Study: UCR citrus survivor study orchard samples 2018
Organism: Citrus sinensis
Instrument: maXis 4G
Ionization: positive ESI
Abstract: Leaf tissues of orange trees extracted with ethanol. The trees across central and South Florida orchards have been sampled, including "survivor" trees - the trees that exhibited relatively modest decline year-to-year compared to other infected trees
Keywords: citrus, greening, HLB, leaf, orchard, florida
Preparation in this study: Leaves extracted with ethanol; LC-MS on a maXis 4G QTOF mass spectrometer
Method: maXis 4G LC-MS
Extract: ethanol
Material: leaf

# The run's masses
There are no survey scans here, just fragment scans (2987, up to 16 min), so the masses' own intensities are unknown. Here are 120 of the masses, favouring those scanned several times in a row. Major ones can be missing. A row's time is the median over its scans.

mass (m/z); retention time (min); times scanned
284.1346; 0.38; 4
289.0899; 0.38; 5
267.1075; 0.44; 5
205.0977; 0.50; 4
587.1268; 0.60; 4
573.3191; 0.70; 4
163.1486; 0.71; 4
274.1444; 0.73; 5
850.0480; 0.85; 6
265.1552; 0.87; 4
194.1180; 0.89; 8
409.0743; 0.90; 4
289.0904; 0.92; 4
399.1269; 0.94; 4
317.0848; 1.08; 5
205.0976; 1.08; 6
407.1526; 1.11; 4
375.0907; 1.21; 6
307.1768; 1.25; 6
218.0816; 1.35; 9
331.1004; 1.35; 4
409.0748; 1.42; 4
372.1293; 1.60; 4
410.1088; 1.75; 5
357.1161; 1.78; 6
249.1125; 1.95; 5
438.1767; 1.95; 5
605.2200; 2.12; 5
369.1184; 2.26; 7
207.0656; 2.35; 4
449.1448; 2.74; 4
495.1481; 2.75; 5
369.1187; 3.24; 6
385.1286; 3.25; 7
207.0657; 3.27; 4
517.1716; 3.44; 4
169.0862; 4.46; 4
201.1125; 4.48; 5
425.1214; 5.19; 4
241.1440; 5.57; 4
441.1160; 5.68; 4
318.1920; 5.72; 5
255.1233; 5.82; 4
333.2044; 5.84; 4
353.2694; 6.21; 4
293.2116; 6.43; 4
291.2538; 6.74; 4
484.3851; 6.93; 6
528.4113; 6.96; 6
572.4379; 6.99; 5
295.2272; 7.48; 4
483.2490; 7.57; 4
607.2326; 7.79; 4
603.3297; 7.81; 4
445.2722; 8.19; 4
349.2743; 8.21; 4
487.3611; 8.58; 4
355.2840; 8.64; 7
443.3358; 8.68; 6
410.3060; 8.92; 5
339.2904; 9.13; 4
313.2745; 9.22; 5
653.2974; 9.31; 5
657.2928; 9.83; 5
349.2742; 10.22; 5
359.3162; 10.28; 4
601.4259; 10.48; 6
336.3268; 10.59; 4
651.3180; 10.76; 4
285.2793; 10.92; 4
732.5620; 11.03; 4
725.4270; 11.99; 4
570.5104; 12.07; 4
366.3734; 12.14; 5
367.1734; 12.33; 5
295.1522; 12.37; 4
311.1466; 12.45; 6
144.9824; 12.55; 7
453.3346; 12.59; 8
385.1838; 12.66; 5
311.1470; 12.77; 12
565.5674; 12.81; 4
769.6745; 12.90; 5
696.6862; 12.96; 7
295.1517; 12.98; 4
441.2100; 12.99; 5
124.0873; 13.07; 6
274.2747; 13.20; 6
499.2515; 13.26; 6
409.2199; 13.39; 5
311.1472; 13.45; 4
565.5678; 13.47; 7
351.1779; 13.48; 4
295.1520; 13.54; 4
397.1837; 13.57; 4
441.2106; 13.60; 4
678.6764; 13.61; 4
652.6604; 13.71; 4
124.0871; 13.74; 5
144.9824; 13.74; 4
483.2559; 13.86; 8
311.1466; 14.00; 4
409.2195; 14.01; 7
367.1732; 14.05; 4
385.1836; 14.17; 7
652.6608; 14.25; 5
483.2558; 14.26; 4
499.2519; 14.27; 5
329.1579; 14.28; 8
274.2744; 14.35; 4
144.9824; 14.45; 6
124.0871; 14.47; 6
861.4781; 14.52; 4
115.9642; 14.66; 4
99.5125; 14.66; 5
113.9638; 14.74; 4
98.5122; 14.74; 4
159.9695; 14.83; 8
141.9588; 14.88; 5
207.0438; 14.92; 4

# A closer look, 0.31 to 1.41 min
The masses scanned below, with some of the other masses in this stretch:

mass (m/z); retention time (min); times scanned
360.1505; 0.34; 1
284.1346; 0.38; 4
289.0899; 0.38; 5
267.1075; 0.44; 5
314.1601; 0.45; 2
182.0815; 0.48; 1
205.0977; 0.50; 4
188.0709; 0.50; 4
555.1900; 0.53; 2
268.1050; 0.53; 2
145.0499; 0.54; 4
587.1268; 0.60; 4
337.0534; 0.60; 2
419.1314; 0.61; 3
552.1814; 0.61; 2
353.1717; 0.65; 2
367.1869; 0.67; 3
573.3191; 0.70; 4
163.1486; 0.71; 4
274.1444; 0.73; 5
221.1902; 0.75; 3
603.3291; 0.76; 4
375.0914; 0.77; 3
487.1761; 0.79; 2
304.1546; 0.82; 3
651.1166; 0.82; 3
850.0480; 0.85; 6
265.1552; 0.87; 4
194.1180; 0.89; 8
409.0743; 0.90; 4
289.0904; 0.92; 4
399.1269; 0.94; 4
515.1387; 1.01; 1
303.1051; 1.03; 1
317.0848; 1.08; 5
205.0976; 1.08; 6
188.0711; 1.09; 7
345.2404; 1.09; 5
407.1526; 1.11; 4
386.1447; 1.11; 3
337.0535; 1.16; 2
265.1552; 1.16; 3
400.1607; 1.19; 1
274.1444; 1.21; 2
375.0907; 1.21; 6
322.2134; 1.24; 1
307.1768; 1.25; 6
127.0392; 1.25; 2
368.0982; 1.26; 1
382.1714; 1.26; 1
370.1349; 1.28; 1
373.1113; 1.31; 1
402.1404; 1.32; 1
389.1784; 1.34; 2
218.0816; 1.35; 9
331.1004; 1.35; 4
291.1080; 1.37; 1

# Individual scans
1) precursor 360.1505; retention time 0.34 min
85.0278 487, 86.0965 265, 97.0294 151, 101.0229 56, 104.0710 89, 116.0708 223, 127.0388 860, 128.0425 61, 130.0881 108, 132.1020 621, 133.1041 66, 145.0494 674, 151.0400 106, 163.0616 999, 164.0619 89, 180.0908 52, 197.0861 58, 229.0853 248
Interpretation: Composition C12H26NO11+; not identified further.
Fragment ions:
85.0278: C4H5O2+
97.0294: C5H5O2+
101.0229: C4H5O3+
127.0388: C6H7O3+
145.0494: C6H9O4+
151.0400: C8H7O3+

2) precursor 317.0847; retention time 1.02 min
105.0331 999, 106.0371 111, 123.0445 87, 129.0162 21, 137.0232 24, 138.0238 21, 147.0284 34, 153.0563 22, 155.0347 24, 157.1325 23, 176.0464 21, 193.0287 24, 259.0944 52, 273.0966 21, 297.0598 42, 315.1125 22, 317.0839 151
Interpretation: By mass alone: 123.0445 C7H7O2+, 105.0331 C7H5O+.

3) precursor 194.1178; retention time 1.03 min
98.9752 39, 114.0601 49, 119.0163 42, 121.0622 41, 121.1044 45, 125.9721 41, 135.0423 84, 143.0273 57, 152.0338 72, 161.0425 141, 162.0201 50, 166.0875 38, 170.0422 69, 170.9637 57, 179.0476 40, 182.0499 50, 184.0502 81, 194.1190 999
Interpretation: Best ion formula, uncertain: C11H16NO2+.

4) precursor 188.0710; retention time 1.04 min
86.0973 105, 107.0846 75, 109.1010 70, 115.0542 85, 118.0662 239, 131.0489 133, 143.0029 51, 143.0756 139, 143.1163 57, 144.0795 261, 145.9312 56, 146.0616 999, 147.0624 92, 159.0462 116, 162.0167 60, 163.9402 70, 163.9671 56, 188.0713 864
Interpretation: Composition C11H10NO2+; not identified further.

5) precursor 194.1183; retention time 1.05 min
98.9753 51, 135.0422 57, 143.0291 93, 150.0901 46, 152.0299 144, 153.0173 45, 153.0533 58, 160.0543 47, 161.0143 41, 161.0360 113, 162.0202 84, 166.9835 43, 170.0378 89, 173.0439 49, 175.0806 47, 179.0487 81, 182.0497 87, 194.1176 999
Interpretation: Best ion formula, uncertain: C11H16NO2+. A better scan would help confirm this.

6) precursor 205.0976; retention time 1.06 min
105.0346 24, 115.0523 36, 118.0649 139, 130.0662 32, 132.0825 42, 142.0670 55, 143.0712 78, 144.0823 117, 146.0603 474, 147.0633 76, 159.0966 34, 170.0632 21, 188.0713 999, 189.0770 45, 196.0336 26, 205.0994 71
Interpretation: [M+H]+ of C11H12N2O2, probably Tryptophan, NC(Cc1c[nH]c2ccccc12)C(=O)O. A better scan would help confirm this.
Possible structures for C11H12N2O2 [M+H]+ (probability):
Tryptophan, NC(Cc1c[nH]c2ccccc12)C(=O)O: 0.72
something else: 0.28
Fragment ions:
118.0649: C8H8N+ from *c1c[nH]c2ccccc12
146.0603: C9H8NO+ (loss of C2H5NO)
188.0713: C11H10NO2+ (loss of NH3)
205.0994: precursor

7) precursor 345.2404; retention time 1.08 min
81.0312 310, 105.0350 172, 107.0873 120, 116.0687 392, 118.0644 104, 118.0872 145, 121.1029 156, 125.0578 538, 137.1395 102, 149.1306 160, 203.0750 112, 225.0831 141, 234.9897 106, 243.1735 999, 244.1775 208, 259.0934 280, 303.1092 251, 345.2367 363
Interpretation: Best ion formula, uncertain: C20H34NaO3+.

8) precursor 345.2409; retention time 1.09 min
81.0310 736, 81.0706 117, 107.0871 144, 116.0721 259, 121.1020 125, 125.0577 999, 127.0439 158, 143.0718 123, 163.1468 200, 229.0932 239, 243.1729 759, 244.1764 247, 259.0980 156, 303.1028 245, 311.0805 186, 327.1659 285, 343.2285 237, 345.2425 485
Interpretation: Best ion formula, uncertain: C20H34NaO3+. A better scan would help confirm this.
Fragment ions:
81.0310: C3H6NaO+
81.0706: C6H9+
121.1020: C9H13+
125.0577: C5H10NaO2+
243.1729: C15H24NaO+ (loss of C5H10O2)
345.2425: precursor

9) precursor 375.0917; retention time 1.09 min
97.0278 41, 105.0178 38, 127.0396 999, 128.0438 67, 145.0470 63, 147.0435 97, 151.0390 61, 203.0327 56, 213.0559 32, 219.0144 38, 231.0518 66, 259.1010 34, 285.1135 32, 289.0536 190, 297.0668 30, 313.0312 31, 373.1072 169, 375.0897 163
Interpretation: Formula candidates: C14H14F3N4O5+, score 0.08. By mass alone: 127.0396 C6H7O3+.

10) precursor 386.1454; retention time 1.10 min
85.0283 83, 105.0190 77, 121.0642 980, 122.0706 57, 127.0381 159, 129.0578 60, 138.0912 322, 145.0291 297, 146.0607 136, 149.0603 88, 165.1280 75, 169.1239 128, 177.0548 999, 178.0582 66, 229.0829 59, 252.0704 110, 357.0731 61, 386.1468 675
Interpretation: Ion C17H24NO9+, likely [M+H]+ of C17H23NO9; structure open.
Possible structures for C17H23NO9 [M+H]+ (probability):
NCCc1ccc(OC2OC(COC(=O)CC(=O)O)C(O)C(O)C2O)cc1 (in silico): 0.21
something else: 0.79
Fragment ions:
85.0283: C4H5O2+
105.0190: C3H5O4+
121.0642: C8H9O+
138.0912: C8H12NO+
145.0291: C9H5O2+
146.0607: C9H8NO+
149.0603: C9H9O2+
165.1280: C11H17O+
177.0548: C10H9O3+
386.1468: precursor

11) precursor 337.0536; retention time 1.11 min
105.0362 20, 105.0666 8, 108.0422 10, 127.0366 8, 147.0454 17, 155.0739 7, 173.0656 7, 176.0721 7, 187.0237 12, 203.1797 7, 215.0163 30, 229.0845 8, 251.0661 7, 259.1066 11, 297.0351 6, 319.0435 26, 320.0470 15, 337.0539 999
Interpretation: Ion C13H14NaO9+, likely [M+Na]+ of C13H14O9; structure open.

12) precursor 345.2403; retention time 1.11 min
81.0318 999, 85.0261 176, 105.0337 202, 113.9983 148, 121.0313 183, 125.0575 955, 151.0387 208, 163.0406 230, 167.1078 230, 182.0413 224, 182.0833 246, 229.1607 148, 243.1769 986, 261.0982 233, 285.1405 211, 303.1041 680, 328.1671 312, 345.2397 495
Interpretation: Best ion formula, uncertain: C20H34NaO3+. Some main peaks are unassigned, so the spectrum may be mixed.

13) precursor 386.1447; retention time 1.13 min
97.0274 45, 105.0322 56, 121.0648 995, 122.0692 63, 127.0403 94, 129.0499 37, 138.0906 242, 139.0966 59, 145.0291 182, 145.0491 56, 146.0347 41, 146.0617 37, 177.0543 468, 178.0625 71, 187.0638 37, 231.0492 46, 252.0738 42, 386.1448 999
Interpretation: Best ion formula, uncertain: C17H24NO9+. A better scan would help confirm this.
Fragment ions:
121.0648: C8H9O+
145.0291: C9H5O2+
145.0491: C6H9O4+
177.0543: C10H9O3+
386.1448: precursor

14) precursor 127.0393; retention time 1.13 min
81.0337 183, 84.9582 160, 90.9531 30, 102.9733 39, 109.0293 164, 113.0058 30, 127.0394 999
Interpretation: Composition C6H7O3+; not identified further.
Fragment ions:
81.0337: C5H5O+ (loss of CH2O2)
109.0293: C6H5O2+ (loss of H2O)
127.0394: precursor

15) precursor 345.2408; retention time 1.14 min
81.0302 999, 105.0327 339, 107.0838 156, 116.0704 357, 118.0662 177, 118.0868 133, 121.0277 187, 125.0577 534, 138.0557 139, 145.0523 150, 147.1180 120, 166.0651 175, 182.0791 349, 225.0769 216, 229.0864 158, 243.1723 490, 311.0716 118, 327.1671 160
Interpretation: Best ion formula, uncertain: C20H34NaO3+. A better scan would help confirm this.

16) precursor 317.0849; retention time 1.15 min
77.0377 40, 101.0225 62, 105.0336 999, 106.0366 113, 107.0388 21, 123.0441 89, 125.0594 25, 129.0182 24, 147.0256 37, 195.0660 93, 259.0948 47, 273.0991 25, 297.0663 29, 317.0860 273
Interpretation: Formula candidates: C17H17O4S+, score 0.25; C11H18NaO9+, score 0.13. By mass alone: 123.0441 C7H7O2+.

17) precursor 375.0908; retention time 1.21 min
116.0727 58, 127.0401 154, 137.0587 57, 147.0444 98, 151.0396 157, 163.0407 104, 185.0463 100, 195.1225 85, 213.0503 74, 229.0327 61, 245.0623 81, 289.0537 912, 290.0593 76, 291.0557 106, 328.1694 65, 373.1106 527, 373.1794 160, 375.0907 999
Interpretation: Ion C13H20NaO11+, likely [M+Na]+ of C13H20O11; structure open.
Possible structures for C13H20O11 [M+Na]+ (probability):
CC(C)(OC1OC(COC(=O)CC(=O)O)C(O)C(O)C1O)C(=O)O (in silico): 0.15
something else: 0.85
Fragment ions:
147.0444: C9H7O2+
151.0396: C8H7O3+
229.0327: C7H10NaO7+ (loss of C6H10O4)
289.0537: C9H14NaO9+ (loss of C4H6O2)
375.0907: precursor

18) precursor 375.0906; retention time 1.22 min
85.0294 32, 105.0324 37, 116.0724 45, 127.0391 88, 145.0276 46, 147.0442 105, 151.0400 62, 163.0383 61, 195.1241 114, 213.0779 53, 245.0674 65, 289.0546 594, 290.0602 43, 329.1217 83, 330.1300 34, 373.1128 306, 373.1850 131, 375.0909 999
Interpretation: Best ion formula, uncertain: C13H20NaO11+. A better scan would help confirm this.

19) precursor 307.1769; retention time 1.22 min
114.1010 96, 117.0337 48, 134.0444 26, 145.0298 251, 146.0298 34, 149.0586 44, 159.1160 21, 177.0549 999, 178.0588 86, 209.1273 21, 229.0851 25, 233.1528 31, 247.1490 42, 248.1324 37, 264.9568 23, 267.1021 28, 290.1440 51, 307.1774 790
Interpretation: Ion C15H23N4O3+, likely [M+H]+ of C15H22N4O3; structure open. A better scan would help confirm this.
Possible structures for C15H22N4O3 [M+H]+ (probability):
Feruloyl agmatine, COc1cc(C=CC(=O)NCCCCNC(=N)N)ccc1O: 0.39
something else: 0.61
Fragment ions:
117.0337: C8H5O+ (loss of C7H18N4O2)
177.0549: C10H9O3+ (loss of C5H14N4)
307.1774: precursor

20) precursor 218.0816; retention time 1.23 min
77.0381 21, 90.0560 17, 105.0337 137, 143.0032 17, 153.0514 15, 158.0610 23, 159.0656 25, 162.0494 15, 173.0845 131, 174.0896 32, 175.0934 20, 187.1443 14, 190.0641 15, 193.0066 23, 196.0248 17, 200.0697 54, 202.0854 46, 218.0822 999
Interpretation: Ion C12H12NO3+, likely [M+H]+ of C12H11NO3; structure open.
Possible structures for C12H11NO3 [M+H]+ (probability):
4-(ethoxymethylene)-2-phenyloxazol-5-one, CCOC=C1N=C(c2ccccc2)OC1=O: 0.19
2-(2-cyclopropyl-1,3-benzoxazol-6-yl)acetic acid, O=C(O)Cc1ccc2nc(C3CC3)oc2c1: 0.03
something else: 0.78
Fragment ions:
77.0381: C6H5+ (loss of C6H7NO3)
105.0337: C7H5O+ (loss of C5H7NO2)
158.0610: C10H8NO+ (loss of C2H4O2)
173.0845: C11H11NO+•
218.0822: precursor

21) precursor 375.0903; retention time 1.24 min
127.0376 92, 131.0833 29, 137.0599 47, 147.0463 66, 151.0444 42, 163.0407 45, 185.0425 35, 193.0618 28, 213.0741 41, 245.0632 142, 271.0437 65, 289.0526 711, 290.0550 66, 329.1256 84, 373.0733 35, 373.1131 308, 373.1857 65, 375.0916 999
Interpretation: Ion C13H20NaO11+, likely [M+Na]+ of C13H20O11; structure open.
Possible structures for C13H20O11 [M+Na]+ (probability):
CC(C)(OC1OC(COC(=O)CC(=O)O)C(O)C(O)C1O)C(=O)O (in silico): 0.15
something else: 0.85
Fragment ions:
127.0376: C4H8NaO3+
137.0599: C8H9O2+
185.0425: C6H10NaO5+ (loss of C7H10O6)
213.0741: C8H14NaO5+ (loss of C5H6O6)
245.0632: C8H14NaO7+ (loss of C5H6O4)
289.0526: C9H14NaO9+ (loss of C4H6O2)
375.0916: precursor

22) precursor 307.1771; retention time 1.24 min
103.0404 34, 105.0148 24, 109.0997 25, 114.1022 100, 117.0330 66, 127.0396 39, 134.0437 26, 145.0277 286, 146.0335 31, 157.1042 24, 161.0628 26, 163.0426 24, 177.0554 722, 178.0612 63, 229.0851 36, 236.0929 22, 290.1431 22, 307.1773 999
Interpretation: [M+H]+ of C15H22N4O3, probably Feruloyl agmatine, COc1cc(C=CC(=O)NCCCCNC(=N)N)ccc1O.
Possible structures for C15H22N4O3 [M+H]+ (probability):
Feruloyl agmatine, COc1cc(C=CC(=O)NCCCCNC(=N)N)ccc1O: 0.81
something else: 0.19
Fragment ions:
114.1022: C5H12N3+ from *CCCCNC(=N)N
117.0330: C8H5O+ (loss of C7H18N4O2)
127.0396: C6H7O3+ (loss of C9H16N4)
145.0277: C9H5O2+ (loss of C6H18N4O)
177.0554: C10H9O3+ feruloyl acylium
307.1773: precursor

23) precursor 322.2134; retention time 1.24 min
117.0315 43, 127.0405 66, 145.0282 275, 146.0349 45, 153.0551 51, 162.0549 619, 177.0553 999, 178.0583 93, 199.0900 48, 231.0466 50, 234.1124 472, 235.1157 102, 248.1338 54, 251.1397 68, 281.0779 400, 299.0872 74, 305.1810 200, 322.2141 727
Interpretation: Ion C17H28N3O3+, likely [M+H]+ of C17H27N3O3; structure open.
Fragment ions:
145.0282: C9H5O2+
146.0349: C7H4N3O+
153.0551: C8H9O3+ (loss of C9H19N3)
162.0549: C9H8NO2+ (loss of C8H20N2O)
177.0553: C10H9O3+ (loss of C7H19N3)
234.1124: C13H16NO3+ (loss of C4H12N2)
251.1397: C13H19N2O3+ (loss of C4H9N)
322.2141: precursor

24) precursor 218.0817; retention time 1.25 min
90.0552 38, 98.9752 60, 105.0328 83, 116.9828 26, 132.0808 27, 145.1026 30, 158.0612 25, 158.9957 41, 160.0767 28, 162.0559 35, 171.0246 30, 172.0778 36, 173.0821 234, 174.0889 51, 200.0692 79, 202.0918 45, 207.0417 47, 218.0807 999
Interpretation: Composition C12H12NO3+; not identified further.

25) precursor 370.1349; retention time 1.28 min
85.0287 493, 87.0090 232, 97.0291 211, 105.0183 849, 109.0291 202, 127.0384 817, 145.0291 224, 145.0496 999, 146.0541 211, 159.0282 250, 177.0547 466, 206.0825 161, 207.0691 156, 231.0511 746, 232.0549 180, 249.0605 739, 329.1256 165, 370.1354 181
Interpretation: Elutes with scan 17, and the two masses fit one molecule, C13H20O11, as [M+Na]+ there and [M+NH4]+ here. The ion is then C13H24NO11+.
Fragment ions:
85.0287: C4H5O2+
97.0291: C5H5O2+
105.0183: C3H5O4+
109.0291: C6H5O2+
127.0384: C6H7O3+
145.0291: C9H5O2+
145.0496: C6H9O4+
159.0282: C6H7O5+
177.0547: C10H9O3+
249.0605: C9H13O8+ (loss of C4H11NO3)
370.1354: precursor

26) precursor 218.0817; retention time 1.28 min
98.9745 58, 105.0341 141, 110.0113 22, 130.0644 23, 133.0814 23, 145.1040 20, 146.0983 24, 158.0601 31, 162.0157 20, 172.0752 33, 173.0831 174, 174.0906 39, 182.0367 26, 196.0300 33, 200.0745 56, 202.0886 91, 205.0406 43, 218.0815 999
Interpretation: Ion C12H12NO3+, likely [M+H]+ of C12H11NO3; structure open.
Fragment ions:
105.0341: C7H5O+ (loss of C5H7NO2)
130.0644: C9H8N+ (loss of C3H4O3)
158.0601: C10H8NO+ (loss of C2H4O2)
172.0752: C11H10NO+ (loss of CH2O2)
173.0831: C11H11NO+•
174.0906: C11H12NO+ (loss of CO2)
218.0815: precursor

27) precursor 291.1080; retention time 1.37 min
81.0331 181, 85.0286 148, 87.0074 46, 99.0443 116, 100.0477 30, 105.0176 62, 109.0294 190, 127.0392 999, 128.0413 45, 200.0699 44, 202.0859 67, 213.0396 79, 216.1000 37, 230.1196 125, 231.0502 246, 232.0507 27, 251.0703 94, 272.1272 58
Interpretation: Composition C12H19O8+; not identified further.
Fragment ions:
81.0331: C5H5O+
85.0286: C4H5O2+
87.0074: C3H3O3+
99.0443: C5H7O2+ (loss of C7H12O6)
105.0176: C3H5O4+ (loss of C9H14O4)
109.0294: C6H5O2+ (loss of C6H14O6)
127.0392: C6H7O3+ (loss of C6H12O5)
213.0396: C9H9O6+
231.0502: C9H11O7+ (loss of C3H8O)

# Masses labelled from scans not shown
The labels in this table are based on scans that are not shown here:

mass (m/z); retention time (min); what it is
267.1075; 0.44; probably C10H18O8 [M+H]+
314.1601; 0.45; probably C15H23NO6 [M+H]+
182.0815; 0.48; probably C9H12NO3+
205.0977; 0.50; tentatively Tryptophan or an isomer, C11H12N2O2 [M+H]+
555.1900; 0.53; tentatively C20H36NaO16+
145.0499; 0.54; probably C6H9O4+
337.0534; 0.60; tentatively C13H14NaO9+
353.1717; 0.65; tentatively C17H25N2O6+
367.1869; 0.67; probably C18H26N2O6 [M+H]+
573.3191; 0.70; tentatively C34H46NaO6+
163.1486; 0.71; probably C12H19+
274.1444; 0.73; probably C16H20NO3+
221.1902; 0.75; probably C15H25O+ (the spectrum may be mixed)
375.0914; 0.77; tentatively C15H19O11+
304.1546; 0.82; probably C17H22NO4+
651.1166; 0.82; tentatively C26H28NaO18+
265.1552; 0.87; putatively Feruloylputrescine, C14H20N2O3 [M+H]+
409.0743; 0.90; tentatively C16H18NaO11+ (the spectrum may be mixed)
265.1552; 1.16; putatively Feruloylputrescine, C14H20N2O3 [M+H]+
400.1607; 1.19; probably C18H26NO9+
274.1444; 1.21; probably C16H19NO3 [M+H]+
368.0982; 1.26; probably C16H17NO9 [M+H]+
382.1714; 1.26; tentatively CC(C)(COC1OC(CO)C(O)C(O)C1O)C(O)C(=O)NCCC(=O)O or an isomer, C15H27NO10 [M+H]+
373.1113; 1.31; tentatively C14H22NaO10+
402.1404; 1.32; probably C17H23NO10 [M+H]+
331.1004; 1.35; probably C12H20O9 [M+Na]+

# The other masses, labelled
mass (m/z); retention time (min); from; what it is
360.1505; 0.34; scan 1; C12H26NO11+
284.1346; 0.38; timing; probably [M+NH4]+ of the molecule that gives 267.1075 (C10H18O8)
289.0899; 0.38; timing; probably [M+Na]+ of the molecule that gives 267.1075 (C10H18O8)
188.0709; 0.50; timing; probably [M+H-NH3]+ of the molecule that gives 205.0977 (tentatively Tryptophan or an isomer)
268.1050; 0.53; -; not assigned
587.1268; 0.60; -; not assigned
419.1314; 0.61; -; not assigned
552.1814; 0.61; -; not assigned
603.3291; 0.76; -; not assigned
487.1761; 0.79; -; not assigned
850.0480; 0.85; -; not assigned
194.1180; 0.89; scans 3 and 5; tentatively C11H16NO2+
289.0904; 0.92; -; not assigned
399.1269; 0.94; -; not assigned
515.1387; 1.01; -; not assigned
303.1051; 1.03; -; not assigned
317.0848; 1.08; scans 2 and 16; not assigned
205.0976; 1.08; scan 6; likely Tryptophan, C11H12N2O2 [M+H]+
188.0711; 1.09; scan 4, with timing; probably [M+H-NH3]+ of the molecule that gives 205.0976 (likely Tryptophan)
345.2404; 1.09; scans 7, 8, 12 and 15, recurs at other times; tentatively C20H34NaO3+ (perhaps background, or a peak's tail)
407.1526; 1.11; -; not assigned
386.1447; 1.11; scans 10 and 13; probably C17H23NO9 [M+H]+
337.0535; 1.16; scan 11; probably C13H14O9 [M+Na]+
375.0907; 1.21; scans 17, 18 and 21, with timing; probably [M+Na]+ of the molecule that gives 370.1349 (C13H20O11)
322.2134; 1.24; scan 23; probably C17H27N3O3 [M+H]+
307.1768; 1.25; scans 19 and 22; likely Feruloyl agmatine, C15H22N4O3 [M+H]+
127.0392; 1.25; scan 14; C6H7O3+
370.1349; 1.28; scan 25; probably C13H20O11 [M+NH4]+
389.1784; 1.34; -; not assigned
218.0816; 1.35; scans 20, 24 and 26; probably C12H11NO3 [M+H]+
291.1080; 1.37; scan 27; C12H19O8+

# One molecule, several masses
- At 0.44 min, 3 masses probably come from one molecule, C10H18O8: 267.1075 [M+H]+, 289.0899 [M+Na]+ and 284.1346 [M+NH4]+.
- At 0.50 min, 2 masses probably come from one molecule, tentatively Tryptophan or an isomer (C11H12N2O2): 205.0977 [M+H]+ and 188.0709 [M+H-NH3]+.
- At 1.08 min, 2 masses probably come from one molecule, likely Tryptophan (C11H12N2O2): 205.0976 [M+H]+ and 188.0711 [M+H-NH3]+.
- At 1.28 min, 2 masses probably come from one molecule, C13H20O11: 370.1349 [M+NH4]+ and 375.0907 [M+Na]+.